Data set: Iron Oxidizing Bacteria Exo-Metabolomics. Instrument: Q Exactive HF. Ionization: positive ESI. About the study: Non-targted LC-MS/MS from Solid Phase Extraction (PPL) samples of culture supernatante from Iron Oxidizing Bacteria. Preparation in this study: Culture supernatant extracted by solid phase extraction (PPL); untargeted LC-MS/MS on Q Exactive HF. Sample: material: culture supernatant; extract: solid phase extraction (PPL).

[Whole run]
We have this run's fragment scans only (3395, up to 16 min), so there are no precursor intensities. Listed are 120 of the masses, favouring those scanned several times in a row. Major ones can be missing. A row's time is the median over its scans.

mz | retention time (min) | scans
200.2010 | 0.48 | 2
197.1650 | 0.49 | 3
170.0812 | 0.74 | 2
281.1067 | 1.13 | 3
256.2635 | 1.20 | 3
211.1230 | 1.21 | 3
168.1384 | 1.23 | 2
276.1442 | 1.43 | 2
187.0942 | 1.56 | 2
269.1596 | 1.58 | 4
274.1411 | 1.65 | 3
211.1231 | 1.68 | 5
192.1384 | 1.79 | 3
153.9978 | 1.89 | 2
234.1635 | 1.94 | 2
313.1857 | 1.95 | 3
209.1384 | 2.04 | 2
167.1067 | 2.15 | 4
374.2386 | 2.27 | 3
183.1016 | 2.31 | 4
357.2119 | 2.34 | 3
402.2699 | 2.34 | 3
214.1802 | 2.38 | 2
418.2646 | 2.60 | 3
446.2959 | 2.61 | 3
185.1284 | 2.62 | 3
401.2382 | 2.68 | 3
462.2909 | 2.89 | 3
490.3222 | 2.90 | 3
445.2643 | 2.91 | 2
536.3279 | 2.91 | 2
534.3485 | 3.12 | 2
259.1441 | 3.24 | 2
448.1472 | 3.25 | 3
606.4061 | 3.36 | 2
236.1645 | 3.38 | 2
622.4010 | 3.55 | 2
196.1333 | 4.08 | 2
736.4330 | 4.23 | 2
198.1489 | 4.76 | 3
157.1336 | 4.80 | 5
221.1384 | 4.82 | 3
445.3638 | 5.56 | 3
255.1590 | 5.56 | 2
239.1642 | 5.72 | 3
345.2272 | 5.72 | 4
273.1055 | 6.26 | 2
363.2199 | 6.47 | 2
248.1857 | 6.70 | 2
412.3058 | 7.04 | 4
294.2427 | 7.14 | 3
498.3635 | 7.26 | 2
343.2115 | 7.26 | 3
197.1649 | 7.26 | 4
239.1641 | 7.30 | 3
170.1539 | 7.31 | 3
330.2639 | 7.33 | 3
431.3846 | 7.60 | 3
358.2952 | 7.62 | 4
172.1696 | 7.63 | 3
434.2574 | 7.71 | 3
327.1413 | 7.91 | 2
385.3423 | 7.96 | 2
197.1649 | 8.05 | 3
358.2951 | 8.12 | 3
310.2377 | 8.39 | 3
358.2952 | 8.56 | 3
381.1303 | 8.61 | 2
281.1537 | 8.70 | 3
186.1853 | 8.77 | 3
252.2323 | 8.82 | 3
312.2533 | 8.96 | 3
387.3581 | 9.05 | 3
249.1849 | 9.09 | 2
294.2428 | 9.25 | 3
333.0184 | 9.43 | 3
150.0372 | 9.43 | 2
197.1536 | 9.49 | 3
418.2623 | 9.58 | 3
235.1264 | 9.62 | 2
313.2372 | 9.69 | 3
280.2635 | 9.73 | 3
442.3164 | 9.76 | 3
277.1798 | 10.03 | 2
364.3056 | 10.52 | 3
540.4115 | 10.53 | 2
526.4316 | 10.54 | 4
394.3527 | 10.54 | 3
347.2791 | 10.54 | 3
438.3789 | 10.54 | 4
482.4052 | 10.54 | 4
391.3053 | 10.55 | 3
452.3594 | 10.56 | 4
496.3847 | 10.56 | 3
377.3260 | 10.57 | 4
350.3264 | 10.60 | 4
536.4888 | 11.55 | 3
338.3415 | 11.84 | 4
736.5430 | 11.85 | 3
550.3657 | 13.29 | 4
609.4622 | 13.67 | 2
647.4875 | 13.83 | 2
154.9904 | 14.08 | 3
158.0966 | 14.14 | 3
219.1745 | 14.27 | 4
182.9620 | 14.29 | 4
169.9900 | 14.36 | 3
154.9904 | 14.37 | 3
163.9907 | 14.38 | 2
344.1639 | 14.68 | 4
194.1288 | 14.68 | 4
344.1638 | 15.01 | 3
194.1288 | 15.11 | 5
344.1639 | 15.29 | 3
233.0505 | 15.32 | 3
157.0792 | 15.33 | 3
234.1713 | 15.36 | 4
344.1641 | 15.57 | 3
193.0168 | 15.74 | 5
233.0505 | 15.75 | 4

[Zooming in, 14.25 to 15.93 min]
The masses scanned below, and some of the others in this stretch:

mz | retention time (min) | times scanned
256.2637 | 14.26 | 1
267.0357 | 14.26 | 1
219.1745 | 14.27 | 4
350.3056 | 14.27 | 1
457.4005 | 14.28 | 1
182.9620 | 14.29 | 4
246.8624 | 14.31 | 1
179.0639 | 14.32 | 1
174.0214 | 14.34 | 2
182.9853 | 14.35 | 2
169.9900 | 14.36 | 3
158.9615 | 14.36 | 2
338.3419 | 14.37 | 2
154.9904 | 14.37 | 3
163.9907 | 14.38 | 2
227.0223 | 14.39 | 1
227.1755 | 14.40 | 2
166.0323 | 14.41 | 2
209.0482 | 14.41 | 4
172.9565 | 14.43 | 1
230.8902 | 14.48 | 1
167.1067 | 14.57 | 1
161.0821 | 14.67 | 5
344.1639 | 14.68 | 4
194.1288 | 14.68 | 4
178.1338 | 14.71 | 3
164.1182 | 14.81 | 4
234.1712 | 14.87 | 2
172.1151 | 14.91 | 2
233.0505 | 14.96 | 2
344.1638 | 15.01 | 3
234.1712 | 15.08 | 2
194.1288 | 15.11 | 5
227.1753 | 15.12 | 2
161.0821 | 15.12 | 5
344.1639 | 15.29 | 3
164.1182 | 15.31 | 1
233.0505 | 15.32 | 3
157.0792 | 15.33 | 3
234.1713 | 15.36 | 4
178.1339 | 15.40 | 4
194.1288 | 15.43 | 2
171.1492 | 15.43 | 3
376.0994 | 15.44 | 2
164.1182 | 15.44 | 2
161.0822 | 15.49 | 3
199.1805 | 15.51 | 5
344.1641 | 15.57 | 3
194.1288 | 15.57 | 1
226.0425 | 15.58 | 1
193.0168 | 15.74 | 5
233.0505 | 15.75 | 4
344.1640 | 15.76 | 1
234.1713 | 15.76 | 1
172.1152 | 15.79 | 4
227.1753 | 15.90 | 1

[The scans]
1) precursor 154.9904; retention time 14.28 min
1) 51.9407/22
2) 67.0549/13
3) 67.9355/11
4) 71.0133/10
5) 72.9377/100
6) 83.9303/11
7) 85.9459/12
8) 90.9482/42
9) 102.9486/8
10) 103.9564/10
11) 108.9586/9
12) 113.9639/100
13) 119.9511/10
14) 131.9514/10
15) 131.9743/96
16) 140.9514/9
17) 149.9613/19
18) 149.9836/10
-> Reads as inorganic or metal-containing ion.

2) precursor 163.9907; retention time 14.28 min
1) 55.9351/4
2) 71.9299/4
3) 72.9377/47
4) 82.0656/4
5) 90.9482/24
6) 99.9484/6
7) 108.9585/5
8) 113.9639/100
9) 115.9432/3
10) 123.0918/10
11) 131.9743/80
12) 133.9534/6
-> Reads as inorganic or metal-containing ion.

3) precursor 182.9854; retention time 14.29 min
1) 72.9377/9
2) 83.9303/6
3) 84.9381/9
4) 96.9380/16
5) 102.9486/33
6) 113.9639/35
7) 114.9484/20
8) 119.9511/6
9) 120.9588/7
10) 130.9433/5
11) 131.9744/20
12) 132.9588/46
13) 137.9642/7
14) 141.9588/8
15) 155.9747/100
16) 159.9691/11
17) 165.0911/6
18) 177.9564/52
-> Reads as inorganic or metal-containing ion.

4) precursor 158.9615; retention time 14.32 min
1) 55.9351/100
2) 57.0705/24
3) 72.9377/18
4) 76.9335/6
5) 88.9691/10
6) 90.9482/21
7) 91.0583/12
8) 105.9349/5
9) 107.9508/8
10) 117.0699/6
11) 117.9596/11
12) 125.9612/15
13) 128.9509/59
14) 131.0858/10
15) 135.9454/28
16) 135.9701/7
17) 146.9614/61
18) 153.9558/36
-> Reads as salt cluster ion.

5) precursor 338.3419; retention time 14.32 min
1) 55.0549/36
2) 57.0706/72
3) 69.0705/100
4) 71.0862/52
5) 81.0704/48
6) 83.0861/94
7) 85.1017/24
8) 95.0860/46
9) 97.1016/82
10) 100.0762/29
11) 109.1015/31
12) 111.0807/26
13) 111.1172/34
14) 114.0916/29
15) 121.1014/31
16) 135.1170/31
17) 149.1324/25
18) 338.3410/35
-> C22H44NO+; most likely C22H43NO as [M+H]+. No structure assigned. Class: Fatty Acyls.
Peaks: 55.0549 C4H7+ | 57.0706 C4H9+ | 69.0705 C5H9+ | 71.0862 C5H11+ | 81.0704 C6H9+ | 83.0861 C6H11+ | 85.1017 C6H13+ | 95.0860 C7H11+ | 97.1016 C7H13+ | 100.0762 C5H10NO+ | 109.1015 C8H13+ | 111.0807 C7H11O+ | 111.1172 C8H15+ | 114.0916 C6H12NO+ | 121.1014 C9H13+ | 135.1170 C10H15+ | 149.1324 C11H17+ | 338.3410 C22H44NO+ (precursor)

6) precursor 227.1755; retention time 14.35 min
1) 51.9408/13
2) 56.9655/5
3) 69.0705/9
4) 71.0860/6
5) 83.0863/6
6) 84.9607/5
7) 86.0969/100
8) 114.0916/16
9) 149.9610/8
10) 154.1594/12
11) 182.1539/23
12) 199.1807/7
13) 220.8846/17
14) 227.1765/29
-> Tentatively Cyclo(L-leucyl-leucyl), CC(C)CC1NC(=O)C(CC(C)C)NC1=O or a related isomer (C12H22N2O2, [M+H]+).
Ranked candidates for C12H22N2O2 [M+H]+: Cyclo(L-leucyl-leucyl), CC(C)CC1NC(=O)C(CC(C)C)NC1=O: 0.30 | Cyclo-(Leu-Ile), CCC(C)C1N=C(O)C(CC(C)C)N=C1O: 0.04 | not listed: 0.66
Peaks: 69.0705 C5H9+ (loss of C7H14N2O2) | 71.0860 C5H11+ (loss of C7H12N2O2) | 83.0863 C6H11+ (loss of C6H12N2O2) | 86.0969 C5H12N+ (loss of C7H11NO2) | 114.0916 C6H12NO+ (loss of C6H11NO) | 154.1594 C10H20N+ (loss of C2H3NO2) | 182.1539 C11H20NO+ (loss of CH3NO) | 199.1807 C11H23N2O+ (loss of CO) | 227.1765 C12H23N2O2+ (precursor)

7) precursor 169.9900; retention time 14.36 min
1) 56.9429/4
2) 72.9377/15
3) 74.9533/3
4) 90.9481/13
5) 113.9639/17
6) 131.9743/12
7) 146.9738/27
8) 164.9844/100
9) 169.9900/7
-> Reads as inorganic or metal-containing ion.

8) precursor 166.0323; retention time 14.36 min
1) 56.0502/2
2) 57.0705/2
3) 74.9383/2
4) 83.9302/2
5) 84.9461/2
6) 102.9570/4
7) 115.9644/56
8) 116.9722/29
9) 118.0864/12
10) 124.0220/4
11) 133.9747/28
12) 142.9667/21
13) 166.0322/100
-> Reads as inorganic or metal-containing ion.

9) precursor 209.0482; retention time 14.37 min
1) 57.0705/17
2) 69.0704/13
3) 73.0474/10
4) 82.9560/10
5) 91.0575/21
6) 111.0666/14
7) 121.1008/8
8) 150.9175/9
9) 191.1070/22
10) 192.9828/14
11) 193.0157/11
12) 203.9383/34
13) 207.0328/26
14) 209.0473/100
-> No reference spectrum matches. No formula scored well. Small ions: 111.0666 C4H7N4+, 69.0704 C5H9+.

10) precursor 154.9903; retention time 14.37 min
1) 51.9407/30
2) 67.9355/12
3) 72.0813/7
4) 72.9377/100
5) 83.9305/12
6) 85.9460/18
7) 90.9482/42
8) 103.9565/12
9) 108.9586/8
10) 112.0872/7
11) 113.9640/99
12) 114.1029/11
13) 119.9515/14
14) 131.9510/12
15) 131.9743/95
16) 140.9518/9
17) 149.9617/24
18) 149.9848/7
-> Reads as inorganic or metal-containing ion.

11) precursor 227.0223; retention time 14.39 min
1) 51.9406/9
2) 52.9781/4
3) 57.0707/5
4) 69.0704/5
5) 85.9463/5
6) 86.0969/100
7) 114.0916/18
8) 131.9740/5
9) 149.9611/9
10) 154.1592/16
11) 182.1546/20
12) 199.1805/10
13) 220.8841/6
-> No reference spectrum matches. No formula scored well. Small ions: 69.0704 C5H9+.

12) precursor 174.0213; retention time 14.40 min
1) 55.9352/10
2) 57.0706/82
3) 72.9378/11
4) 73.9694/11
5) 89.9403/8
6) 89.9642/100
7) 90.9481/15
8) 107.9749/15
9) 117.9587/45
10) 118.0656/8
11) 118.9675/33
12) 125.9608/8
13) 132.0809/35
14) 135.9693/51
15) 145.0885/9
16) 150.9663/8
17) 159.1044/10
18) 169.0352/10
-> Reads as inorganic or metal-containing ion.

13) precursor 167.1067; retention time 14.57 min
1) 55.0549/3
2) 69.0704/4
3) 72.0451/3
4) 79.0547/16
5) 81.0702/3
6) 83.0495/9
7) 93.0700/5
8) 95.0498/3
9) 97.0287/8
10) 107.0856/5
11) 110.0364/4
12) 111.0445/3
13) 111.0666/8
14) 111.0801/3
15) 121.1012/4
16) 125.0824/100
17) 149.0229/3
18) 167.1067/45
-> Ion formula C10H15O2+; adduct and structure open. Much of the strong signal is not assigned to this ion.

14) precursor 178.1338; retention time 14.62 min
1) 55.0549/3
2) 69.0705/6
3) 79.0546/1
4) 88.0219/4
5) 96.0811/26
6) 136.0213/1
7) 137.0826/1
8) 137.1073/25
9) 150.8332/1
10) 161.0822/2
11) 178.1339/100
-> Ion formula C10H16N3+; adduct and structure open.
Peaks: 55.0549 C4H7+ (loss of C6H9N3) | 69.0705 C5H9+ (loss of C5H7N3) | 79.0546 C6H7+ (loss of C4H9N3) | 96.0811 C6H10N+ (loss of C4H6N2) | 137.1073 C8H13N2+ (loss of C2H3N) | 178.1339 C10H16N3+ (precursor)

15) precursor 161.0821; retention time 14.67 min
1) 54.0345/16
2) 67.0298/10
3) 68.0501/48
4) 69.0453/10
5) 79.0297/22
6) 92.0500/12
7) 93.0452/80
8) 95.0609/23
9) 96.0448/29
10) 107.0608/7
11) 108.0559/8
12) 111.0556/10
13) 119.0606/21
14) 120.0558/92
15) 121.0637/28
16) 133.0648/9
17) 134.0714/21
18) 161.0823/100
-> Ion formula C8H9N4+; adduct and structure open.
Peaks: 54.0345 C3H4N+ (loss of C5H5N3) | 67.0298 C3H3N2+ (loss of C5H6N2) | 68.0501 C4H6N+ (loss of C4H3N3) | 69.0453 C3H5N2+ (loss of C5H4N2) | 79.0297 C4H3N2+ (loss of C4H6N2) | 92.0500 C6H6N+ (loss of C2H3N3) | 93.0452 C5H5N2+ (loss of C3H4N2) | 95.0609 C5H7N2+ (loss of C3H2N2) | 107.0608 C6H7N2+ (loss of C2H2N2) | 108.0559 C5H6N3+ (loss of C3H3N) | 119.0606 C7H7N2+ (loss of CH2N2) | 120.0558 C6H6N3+ (loss of C2H3N) | 121.0637 C6H7N3+• | 134.0714 C7H8N3+ (loss of HCN) | 161.0823 C8H9N4+ (precursor)

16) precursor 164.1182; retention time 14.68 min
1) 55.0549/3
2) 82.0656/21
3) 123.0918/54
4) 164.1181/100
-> Ion formula C9H14N3+; adduct and structure open.
Peaks: 55.0549 C4H7+ (loss of C5H7N3) | 82.0656 C5H8N+ (loss of C4H6N2) | 123.0918 C7H11N2+ (loss of C2H3N) | 164.1181 C9H14N3+ (precursor)

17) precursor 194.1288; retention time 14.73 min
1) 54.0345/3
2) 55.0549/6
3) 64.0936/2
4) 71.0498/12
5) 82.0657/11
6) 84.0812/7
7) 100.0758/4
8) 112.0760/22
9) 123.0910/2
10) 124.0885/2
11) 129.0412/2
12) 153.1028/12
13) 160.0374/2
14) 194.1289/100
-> Ion formula C10H16N3O+; adduct and structure open.
Peaks: 54.0345 C3H4N+ (loss of C7H12N2O) | 55.0549 C4H7+ (loss of C6H9N3O) | 71.0498 C4H7O+ (loss of C6H9N3) | 82.0657 C5H8N+ (loss of C5H8N2O) | 84.0812 C5H10N+ (loss of C5H6N2O) | 100.0758 C5H10NO+ (loss of C5H6N2) | 112.0760 C6H10NO+ (loss of C4H6N2) | 153.1028 C8H13N2O+ (loss of C2H3N) | 194.1289 C10H16N3O+ (precursor)

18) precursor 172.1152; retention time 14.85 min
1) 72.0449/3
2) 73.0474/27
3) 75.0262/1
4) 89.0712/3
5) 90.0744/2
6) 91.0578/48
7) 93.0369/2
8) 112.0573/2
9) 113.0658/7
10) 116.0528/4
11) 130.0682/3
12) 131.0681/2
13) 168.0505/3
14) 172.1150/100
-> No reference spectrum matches. No formula scored well. Small ions: 89.0712 C3H9N2O+.

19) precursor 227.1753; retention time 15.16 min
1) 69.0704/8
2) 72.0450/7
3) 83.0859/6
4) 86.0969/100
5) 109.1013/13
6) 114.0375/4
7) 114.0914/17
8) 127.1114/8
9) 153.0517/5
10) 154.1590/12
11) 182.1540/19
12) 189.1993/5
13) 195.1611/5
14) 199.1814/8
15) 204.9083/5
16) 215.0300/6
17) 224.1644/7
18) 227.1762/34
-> Tentatively Cyclo(L-leucyl-leucyl), CC(C)CC1NC(=O)C(CC(C)C)NC1=O or a related isomer (C12H22N2O2, [M+H]+).
Ranked candidates for C12H22N2O2 [M+H]+: Cyclo(L-leucyl-leucyl), CC(C)CC1NC(=O)C(CC(C)C)NC1=O: 0.31 | Cyclo-(Leu-Ile), CCC(C)C1N=C(O)C(CC(C)C)N=C1O: 0.04 | not listed: 0.65
Peaks: 69.0704 C5H9+ (loss of C7H14N2O2) | 72.0450 C3H6NO+ (loss of C9H17NO) | 83.0859 C6H11+ (loss of C6H12N2O2) | 86.0969 C5H12N+ (loss of C7H11NO2) | 109.1013 C8H13+ (loss of C4H10N2O2) | 114.0914 C6H12NO+ (loss of C6H11NO) | 127.1114 C8H15O+ (loss of C4H8N2O) | 154.1590 C10H20N+ (loss of C2H3NO2) | 182.1540 C11H20NO+ (loss of CH3NO) | 199.1814 C11H23N2O+ (loss of CO) | 227.1762 C12H23N2O2+ (precursor)

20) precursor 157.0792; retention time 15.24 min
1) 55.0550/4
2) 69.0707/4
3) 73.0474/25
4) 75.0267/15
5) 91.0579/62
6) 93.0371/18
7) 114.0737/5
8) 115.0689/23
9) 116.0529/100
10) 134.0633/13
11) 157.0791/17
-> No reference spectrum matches. Candidate ion formulas, none certain: C7H13N2S+ 0.27. Mass differences fit C2H2O to 115.0689.

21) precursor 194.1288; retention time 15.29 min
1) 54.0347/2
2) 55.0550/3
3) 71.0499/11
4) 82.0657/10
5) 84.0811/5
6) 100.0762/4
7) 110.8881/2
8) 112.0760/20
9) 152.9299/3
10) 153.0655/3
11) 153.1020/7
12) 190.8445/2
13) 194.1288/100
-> Ion formula C10H16N3O+; adduct and structure open.
Peaks: 54.0347 C3H4N+ (loss of C7H12N2O) | 55.0550 C4H7+ (loss of C6H9N3O) | 71.0499 C4H7O+ (loss of C6H9N3) | 82.0657 C5H8N+ (loss of C5H8N2O) | 84.0811 C5H10N+ (loss of C5H6N2O) | 100.0762 C5H10NO+ (loss of C5H6N2) | 112.0760 C6H10NO+ (loss of C4H6N2) | 153.1020 C8H13N2O+ (loss of C2H3N) | 194.1288 C10H16N3O+ (precursor)

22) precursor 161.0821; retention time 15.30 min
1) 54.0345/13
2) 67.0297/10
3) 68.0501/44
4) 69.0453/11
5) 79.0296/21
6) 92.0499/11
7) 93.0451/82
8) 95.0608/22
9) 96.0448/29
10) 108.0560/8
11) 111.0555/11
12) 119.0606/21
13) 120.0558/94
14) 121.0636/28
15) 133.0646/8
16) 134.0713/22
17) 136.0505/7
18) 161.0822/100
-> Ion formula C8H9N4+; adduct and structure open.
Peaks: 54.0345 C3H4N+ (loss of C5H5N3) | 67.0297 C3H3N2+ (loss of C5H6N2) | 68.0501 C4H6N+ (loss of C4H3N3) | 69.0453 C3H5N2+ (loss of C5H4N2) | 79.0296 C4H3N2+ (loss of C4H6N2) | 92.0499 C6H6N+ (loss of C2H3N3) | 93.0451 C5H5N2+ (loss of C3H4N2) | 95.0608 C5H7N2+ (loss of C3H2N2) | 108.0560 C5H6N3+ (loss of C3H3N) | 119.0606 C7H7N2+ (loss of CH2N2) | 120.0558 C6H6N3+ (loss of C2H3N) | 121.0636 C6H7N3+• | 134.0713 C7H8N3+ (loss of HCN) | 161.0822 C8H9N4+ (precursor)

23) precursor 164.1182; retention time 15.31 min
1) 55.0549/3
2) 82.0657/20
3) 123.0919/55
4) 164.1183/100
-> Ion formula C9H14N3+; adduct and structure open.
Peaks: 55.0549 C4H7+ (loss of C5H7N3) | 82.0657 C5H8N+ (loss of C4H6N2) | 123.0919 C7H11N2+ (loss of C2H3N) | 164.1183 C9H14N3+ (precursor)

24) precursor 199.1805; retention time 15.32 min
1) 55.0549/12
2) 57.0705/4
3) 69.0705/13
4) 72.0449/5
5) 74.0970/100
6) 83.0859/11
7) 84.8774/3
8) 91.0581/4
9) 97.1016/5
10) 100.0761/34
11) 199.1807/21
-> C11H23N2O+; most likely C11H22N2O as [M+H]+. No structure assigned.
Ranked candidates for C11H22N2O [M+H]+: 3-cyclohexyl-1,1-diethylurea, CCN(CC)C(=O)NC1CCCCC1: 0.20 | not listed: 0.80
Peaks: 55.0549 C4H7+ (loss of C7H16N2O) | 57.0705 C4H9+ (loss of C7H14N2O) | 69.0705 C5H9+ (loss of C6H14N2O) | 72.0449 C3H6NO+ (loss of C8H17N) | 74.0970 C4H12N+ (loss of C7H11NO) | 83.0859 C6H11+ (loss of C5H12N2O) | 97.1016 C7H13+ (loss of C4H10N2O) | 100.0761 C5H10NO+ (loss of C6H13N) | 199.1807 C11H23N2O+ (precursor)

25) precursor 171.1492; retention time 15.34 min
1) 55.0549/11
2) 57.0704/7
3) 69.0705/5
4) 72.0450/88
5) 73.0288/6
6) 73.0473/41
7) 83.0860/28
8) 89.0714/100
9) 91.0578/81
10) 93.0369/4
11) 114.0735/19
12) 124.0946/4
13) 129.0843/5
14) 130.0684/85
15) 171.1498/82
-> C9H19N2O+; most likely C9H18N2O as [M+H]+. No structure assigned.
Ranked candidates for C9H18N2O [M+H]+: 3-Cyclohexyl-1,1-dimethylurea, CN(C)C(=O)NC1CCCCC1: 0.24 | not listed: 0.76
Peaks: 55.0549 C4H7+ (loss of C5H12N2O) | 57.0704 C4H9+ (loss of C5H10N2O) | 69.0705 C5H9+ (loss of C4H10N2O) | 72.0450 C3H6NO+ (loss of C6H13N) | 83.0860 C6H11+ (loss of C3H8N2O) | 89.0714 C3H9N2O+ (loss of C6H10) | 171.1498 C9H19N2O+ (precursor)

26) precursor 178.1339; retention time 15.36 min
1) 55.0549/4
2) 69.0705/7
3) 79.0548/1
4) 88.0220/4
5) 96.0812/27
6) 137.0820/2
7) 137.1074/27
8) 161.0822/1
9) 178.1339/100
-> Ion formula C10H16N3+; adduct and structure open.
Peaks: 55.0549 C4H7+ (loss of C6H9N3) | 69.0705 C5H9+ (loss of C5H7N3) | 79.0548 C6H7+ (loss of C4H9N3) | 96.0812 C6H10N+ (loss of C4H6N2) | 137.1074 C8H13N2+ (loss of C2H3N) | 178.1339 C10H16N3+ (precursor)

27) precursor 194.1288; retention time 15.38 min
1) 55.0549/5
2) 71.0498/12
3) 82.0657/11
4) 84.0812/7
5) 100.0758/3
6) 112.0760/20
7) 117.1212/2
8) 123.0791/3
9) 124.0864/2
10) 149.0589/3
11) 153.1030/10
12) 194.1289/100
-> Ion formula C10H16N3O+; adduct and structure open.
Peaks: 55.0549 C4H7+ (loss of C6H9N3O) | 71.0498 C4H7O+ (loss of C6H9N3) | 82.0657 C5H8N+ (loss of C5H8N2O) | 84.0812 C5H10N+ (loss of C5H6N2O) | 100.0758 C5H10NO+ (loss of C5H6N2) | 112.0760 C6H10NO+ (loss of C4H6N2) | 123.0791 C6H9N3+• | 124.0864 C6H10N3+ (loss of C4H6O) | 153.1030 C8H13N2O+ (loss of C2H3N) | 194.1289 C10H16N3O+ (precursor)

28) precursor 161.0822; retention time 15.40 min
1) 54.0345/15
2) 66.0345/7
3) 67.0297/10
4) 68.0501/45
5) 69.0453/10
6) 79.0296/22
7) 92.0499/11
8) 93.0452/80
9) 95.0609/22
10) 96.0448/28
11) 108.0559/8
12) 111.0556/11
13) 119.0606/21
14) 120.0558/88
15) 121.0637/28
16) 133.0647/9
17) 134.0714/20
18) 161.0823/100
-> Ion formula C8H9N4+; adduct and structure open.
Peaks: 54.0345 C3H4N+ (loss of C5H5N3) | 66.0345 C4H4N+ (loss of C4H5N3) | 67.0297 C3H3N2+ (loss of C5H6N2) | 68.0501 C4H6N+ (loss of C4H3N3) | 69.0453 C3H5N2+ (loss of C5H4N2) | 79.0296 C4H3N2+ (loss of C4H6N2) | 92.0499 C6H6N+ (loss of C2H3N3) | 93.0452 C5H5N2+ (loss of C3H4N2) | 95.0609 C5H7N2+ (loss of C3H2N2) | 108.0559 C5H6N3+ (loss of C3H3N) | 119.0606 C7H7N2+ (loss of CH2N2) | 120.0558 C6H6N3+ (loss of C2H3N) | 121.0637 C6H7N3+• | 134.0714 C7H8N3+ (loss of HCN) | 161.0823 C8H9N4+ (precursor)

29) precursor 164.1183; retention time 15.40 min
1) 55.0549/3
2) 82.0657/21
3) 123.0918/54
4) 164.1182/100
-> Ion formula C9H14N3+; adduct and structure open.
Peaks: 55.0549 C4H7+ (loss of C5H7N3) | 82.0657 C5H8N+ (loss of C4H6N2) | 123.0918 C7H11N2+ (loss of C2H3N) | 164.1182 C9H14N3+ (precursor)

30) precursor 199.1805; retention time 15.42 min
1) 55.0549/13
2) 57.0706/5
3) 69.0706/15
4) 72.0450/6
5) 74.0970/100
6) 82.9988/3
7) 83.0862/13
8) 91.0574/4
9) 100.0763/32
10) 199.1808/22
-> C11H23N2O+; most likely C11H22N2O as [M+H]+. No structure assigned. Class: Organic carbonic acids and derivatives.
Ranked candidates for C11H22N2O [M+H]+: 3-cyclohexyl-1,1-diethylurea, CCN(CC)C(=O)NC1CCCCC1: 0.20 | not listed: 0.80
Peaks: 55.0549 C4H7+ (loss of C7H16N2O) | 57.0706 C4H9+ (loss of C7H14N2O) | 69.0706 C5H9+ (loss of C6H14N2O) | 72.0450 C3H6NO+ (loss of C8H17N) | 74.0970 C4H12N+ (loss of C7H11NO) | 83.0862 C6H11+ (loss of C5H12N2O) | 100.0763 C5H10NO+ (loss of C6H13N) | 199.1808 C11H23N2O+ (precursor)

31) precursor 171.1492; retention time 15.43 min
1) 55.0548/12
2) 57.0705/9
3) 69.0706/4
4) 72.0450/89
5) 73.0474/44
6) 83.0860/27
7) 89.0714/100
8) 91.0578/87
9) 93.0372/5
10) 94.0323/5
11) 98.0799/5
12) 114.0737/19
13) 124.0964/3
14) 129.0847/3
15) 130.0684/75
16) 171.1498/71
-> C9H19N2O+; most likely C9H18N2O as [M+H]+. No structure assigned.
Ranked candidates for C9H18N2O [M+H]+: 3-Cyclohexyl-1,1-dimethylurea, CN(C)C(=O)NC1CCCCC1: 0.24 | not listed: 0.76
Peaks: 55.0548 C4H7+ (loss of C5H12N2O) | 57.0705 C4H9+ (loss of C5H10N2O) | 72.0450 C3H6NO+ (loss of C6H13N) | 83.0860 C6H11+ (loss of C3H8N2O) | 89.0714 C3H9N2O+ (loss of C6H10) | 171.1498 C9H19N2O+ (precursor)

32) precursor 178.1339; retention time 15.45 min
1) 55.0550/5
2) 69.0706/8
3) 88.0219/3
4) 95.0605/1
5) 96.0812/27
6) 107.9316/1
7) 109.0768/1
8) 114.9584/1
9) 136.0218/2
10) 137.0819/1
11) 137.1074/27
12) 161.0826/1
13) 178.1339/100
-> Ion formula C10H16N3+; adduct and structure open.
Peaks: 55.0550 C4H7+ (loss of C6H9N3) | 69.0706 C5H9+ (loss of C5H7N3) | 95.0605 C5H7N2+ (loss of C5H9N) | 96.0812 C6H10N+ (loss of C4H6N2) | 137.1074 C8H13N2+ (loss of C2H3N) | 178.1339 C10H16N3+ (precursor)

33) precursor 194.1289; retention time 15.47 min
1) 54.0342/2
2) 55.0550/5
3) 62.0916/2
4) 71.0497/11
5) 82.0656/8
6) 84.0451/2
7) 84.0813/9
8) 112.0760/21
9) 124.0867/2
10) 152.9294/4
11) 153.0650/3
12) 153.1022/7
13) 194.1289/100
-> Ion formula C10H16N3O+; adduct and structure open.
Peaks: 54.0342 C3H4N+ (loss of C7H12N2O) | 55.0550 C4H7+ (loss of C6H9N3O) | 71.0497 C4H7O+ (loss of C6H9N3) | 82.0656 C5H8N+ (loss of C5H8N2O) | 84.0451 C4H6NO+ (loss of C6H10N2) | 84.0813 C5H10N+ (loss of C5H6N2O) | 112.0760 C6H10NO+ (loss of C4H6N2) | 124.0867 C6H10N3+ (loss of C4H6O) | 153.1022 C8H13N2O+ (loss of C2H3N) | 194.1289 C10H16N3O+ (precursor)

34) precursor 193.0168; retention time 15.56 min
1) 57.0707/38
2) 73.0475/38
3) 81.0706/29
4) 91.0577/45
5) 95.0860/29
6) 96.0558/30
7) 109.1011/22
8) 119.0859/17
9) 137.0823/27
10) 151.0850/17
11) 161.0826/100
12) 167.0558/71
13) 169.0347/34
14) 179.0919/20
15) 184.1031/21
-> Likely magnesium adduct ion: MgC8H9O2S+.

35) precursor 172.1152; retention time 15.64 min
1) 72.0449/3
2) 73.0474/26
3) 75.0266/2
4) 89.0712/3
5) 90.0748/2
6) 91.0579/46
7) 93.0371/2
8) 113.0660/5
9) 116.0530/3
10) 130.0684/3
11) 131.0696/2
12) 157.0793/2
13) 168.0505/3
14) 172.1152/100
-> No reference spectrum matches. No formula scored well. Small ions: 89.0712 C3H9N2O+.

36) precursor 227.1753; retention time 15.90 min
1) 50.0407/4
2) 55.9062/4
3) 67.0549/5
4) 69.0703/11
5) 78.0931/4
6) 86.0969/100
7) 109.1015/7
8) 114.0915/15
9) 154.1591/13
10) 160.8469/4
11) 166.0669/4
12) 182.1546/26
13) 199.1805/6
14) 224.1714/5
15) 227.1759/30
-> Tentatively Cyclo(L-leucyl-leucyl), CC(C)CC1NC(=O)C(CC(C)C)NC1=O or a related isomer (C12H22N2O2, [M+H]+).
Ranked candidates for C12H22N2O2 [M+H]+: Cyclo(L-leucyl-leucyl), CC(C)CC1NC(=O)C(CC(C)C)NC1=O: 0.31 | Cyclo-(Leu-Ile), CCC(C)C1N=C(O)C(CC(C)C)N=C1O: 0.04 | not listed: 0.65
Peaks: 67.0549 C5H7+ (loss of C7H16N2O2) | 69.0703 C5H9+ (loss of C7H14N2O2) | 86.0969 C5H12N+ (loss of C7H11NO2) | 109.1015 C8H13+ (loss of C4H10N2O2) | 114.0915 C6H12NO+ (loss of C6H11NO) | 154.1591 C10H20N+ (loss of C2H3NO2) | 182.1546 C11H20NO+ (loss of CH3NO) | 199.1805 C11H23N2O+ (loss of CO) | 227.1759 C12H23N2O2+ (precursor)

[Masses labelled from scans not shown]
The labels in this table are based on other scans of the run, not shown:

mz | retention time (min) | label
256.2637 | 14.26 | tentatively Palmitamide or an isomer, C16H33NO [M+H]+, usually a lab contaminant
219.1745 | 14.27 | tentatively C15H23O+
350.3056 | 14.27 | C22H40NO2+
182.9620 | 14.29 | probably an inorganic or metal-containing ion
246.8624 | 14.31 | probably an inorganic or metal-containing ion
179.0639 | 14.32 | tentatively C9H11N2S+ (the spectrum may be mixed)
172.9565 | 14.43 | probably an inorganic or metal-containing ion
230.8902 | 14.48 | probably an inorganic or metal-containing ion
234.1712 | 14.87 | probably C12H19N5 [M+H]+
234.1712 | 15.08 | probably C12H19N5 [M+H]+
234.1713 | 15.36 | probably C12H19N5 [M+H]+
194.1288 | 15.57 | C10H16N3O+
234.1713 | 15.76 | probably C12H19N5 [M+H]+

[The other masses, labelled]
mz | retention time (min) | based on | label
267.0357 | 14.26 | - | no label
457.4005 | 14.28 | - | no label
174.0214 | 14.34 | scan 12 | probably an inorganic or metal-containing ion
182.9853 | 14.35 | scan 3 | probably an inorganic or metal-containing ion
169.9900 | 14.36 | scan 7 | probably an inorganic or metal-containing ion
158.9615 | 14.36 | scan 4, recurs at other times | probably a salt cluster ion (perhaps background, or a peak's tail)
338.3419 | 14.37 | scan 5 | probably C22H43NO [M+H]+
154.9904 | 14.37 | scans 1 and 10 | probably an inorganic or metal-containing ion
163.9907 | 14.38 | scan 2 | probably an inorganic or metal-containing ion
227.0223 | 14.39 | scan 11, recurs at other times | no label (perhaps background, or a peak's tail)
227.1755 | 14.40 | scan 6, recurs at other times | tentatively Cyclo(L-leucyl-leucyl) or an isomer, C12H22N2O2 [M+H]+ (perhaps background, or a peak's tail)
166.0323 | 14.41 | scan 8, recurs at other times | probably an inorganic or metal-containing ion (perhaps background, or a peak's tail)
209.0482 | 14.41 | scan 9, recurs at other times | no label (perhaps background, or a peak's tail)
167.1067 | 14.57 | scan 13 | probably C10H15O2+ (the spectrum may be mixed)
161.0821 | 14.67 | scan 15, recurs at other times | C8H9N4+ (perhaps background, or a peak's tail)
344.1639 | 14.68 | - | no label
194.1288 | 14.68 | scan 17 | C10H16N3O+
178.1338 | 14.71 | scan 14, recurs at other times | C10H16N3+ (perhaps background, or a peak's tail)
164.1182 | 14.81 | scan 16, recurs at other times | C9H14N3+ (perhaps background, or a peak's tail)
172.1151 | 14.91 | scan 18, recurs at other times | no label (perhaps background, or a peak's tail)
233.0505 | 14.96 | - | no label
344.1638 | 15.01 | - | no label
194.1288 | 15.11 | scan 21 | C10H16N3O+
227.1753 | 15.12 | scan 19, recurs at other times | tentatively Cyclo(L-leucyl-leucyl) or an isomer, C12H22N2O2 [M+H]+ (perhaps background, or a peak's tail)
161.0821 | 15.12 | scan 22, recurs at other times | C8H9N4+ (perhaps background, or a peak's tail)
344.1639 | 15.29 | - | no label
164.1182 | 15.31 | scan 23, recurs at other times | C9H14N3+ (perhaps background, or a peak's tail)
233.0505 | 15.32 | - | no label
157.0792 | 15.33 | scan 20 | no label
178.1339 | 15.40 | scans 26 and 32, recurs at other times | C10H16N3+ (perhaps background, or a peak's tail)
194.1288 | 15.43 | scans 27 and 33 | C10H16N3O+
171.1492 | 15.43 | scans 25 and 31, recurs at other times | probably C9H18N2O [M+H]+ (perhaps background, or a peak's tail)
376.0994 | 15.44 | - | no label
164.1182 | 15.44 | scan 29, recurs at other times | C9H14N3+ (perhaps background, or a peak's tail)
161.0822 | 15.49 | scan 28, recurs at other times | C8H9N4+ (perhaps background, or a peak's tail)
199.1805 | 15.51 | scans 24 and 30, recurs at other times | probably C11H22N2O [M+H]+ (perhaps background, or a peak's tail)
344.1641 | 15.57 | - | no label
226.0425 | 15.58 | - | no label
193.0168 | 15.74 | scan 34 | probably a magnesium adduct ion
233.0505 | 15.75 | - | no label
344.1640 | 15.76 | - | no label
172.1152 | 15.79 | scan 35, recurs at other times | no label (perhaps background, or a peak's tail)
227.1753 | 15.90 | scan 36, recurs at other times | tentatively Cyclo(L-leucyl-leucyl) or an isomer, C12H22N2O2 [M+H]+ (perhaps background, or a peak's tail)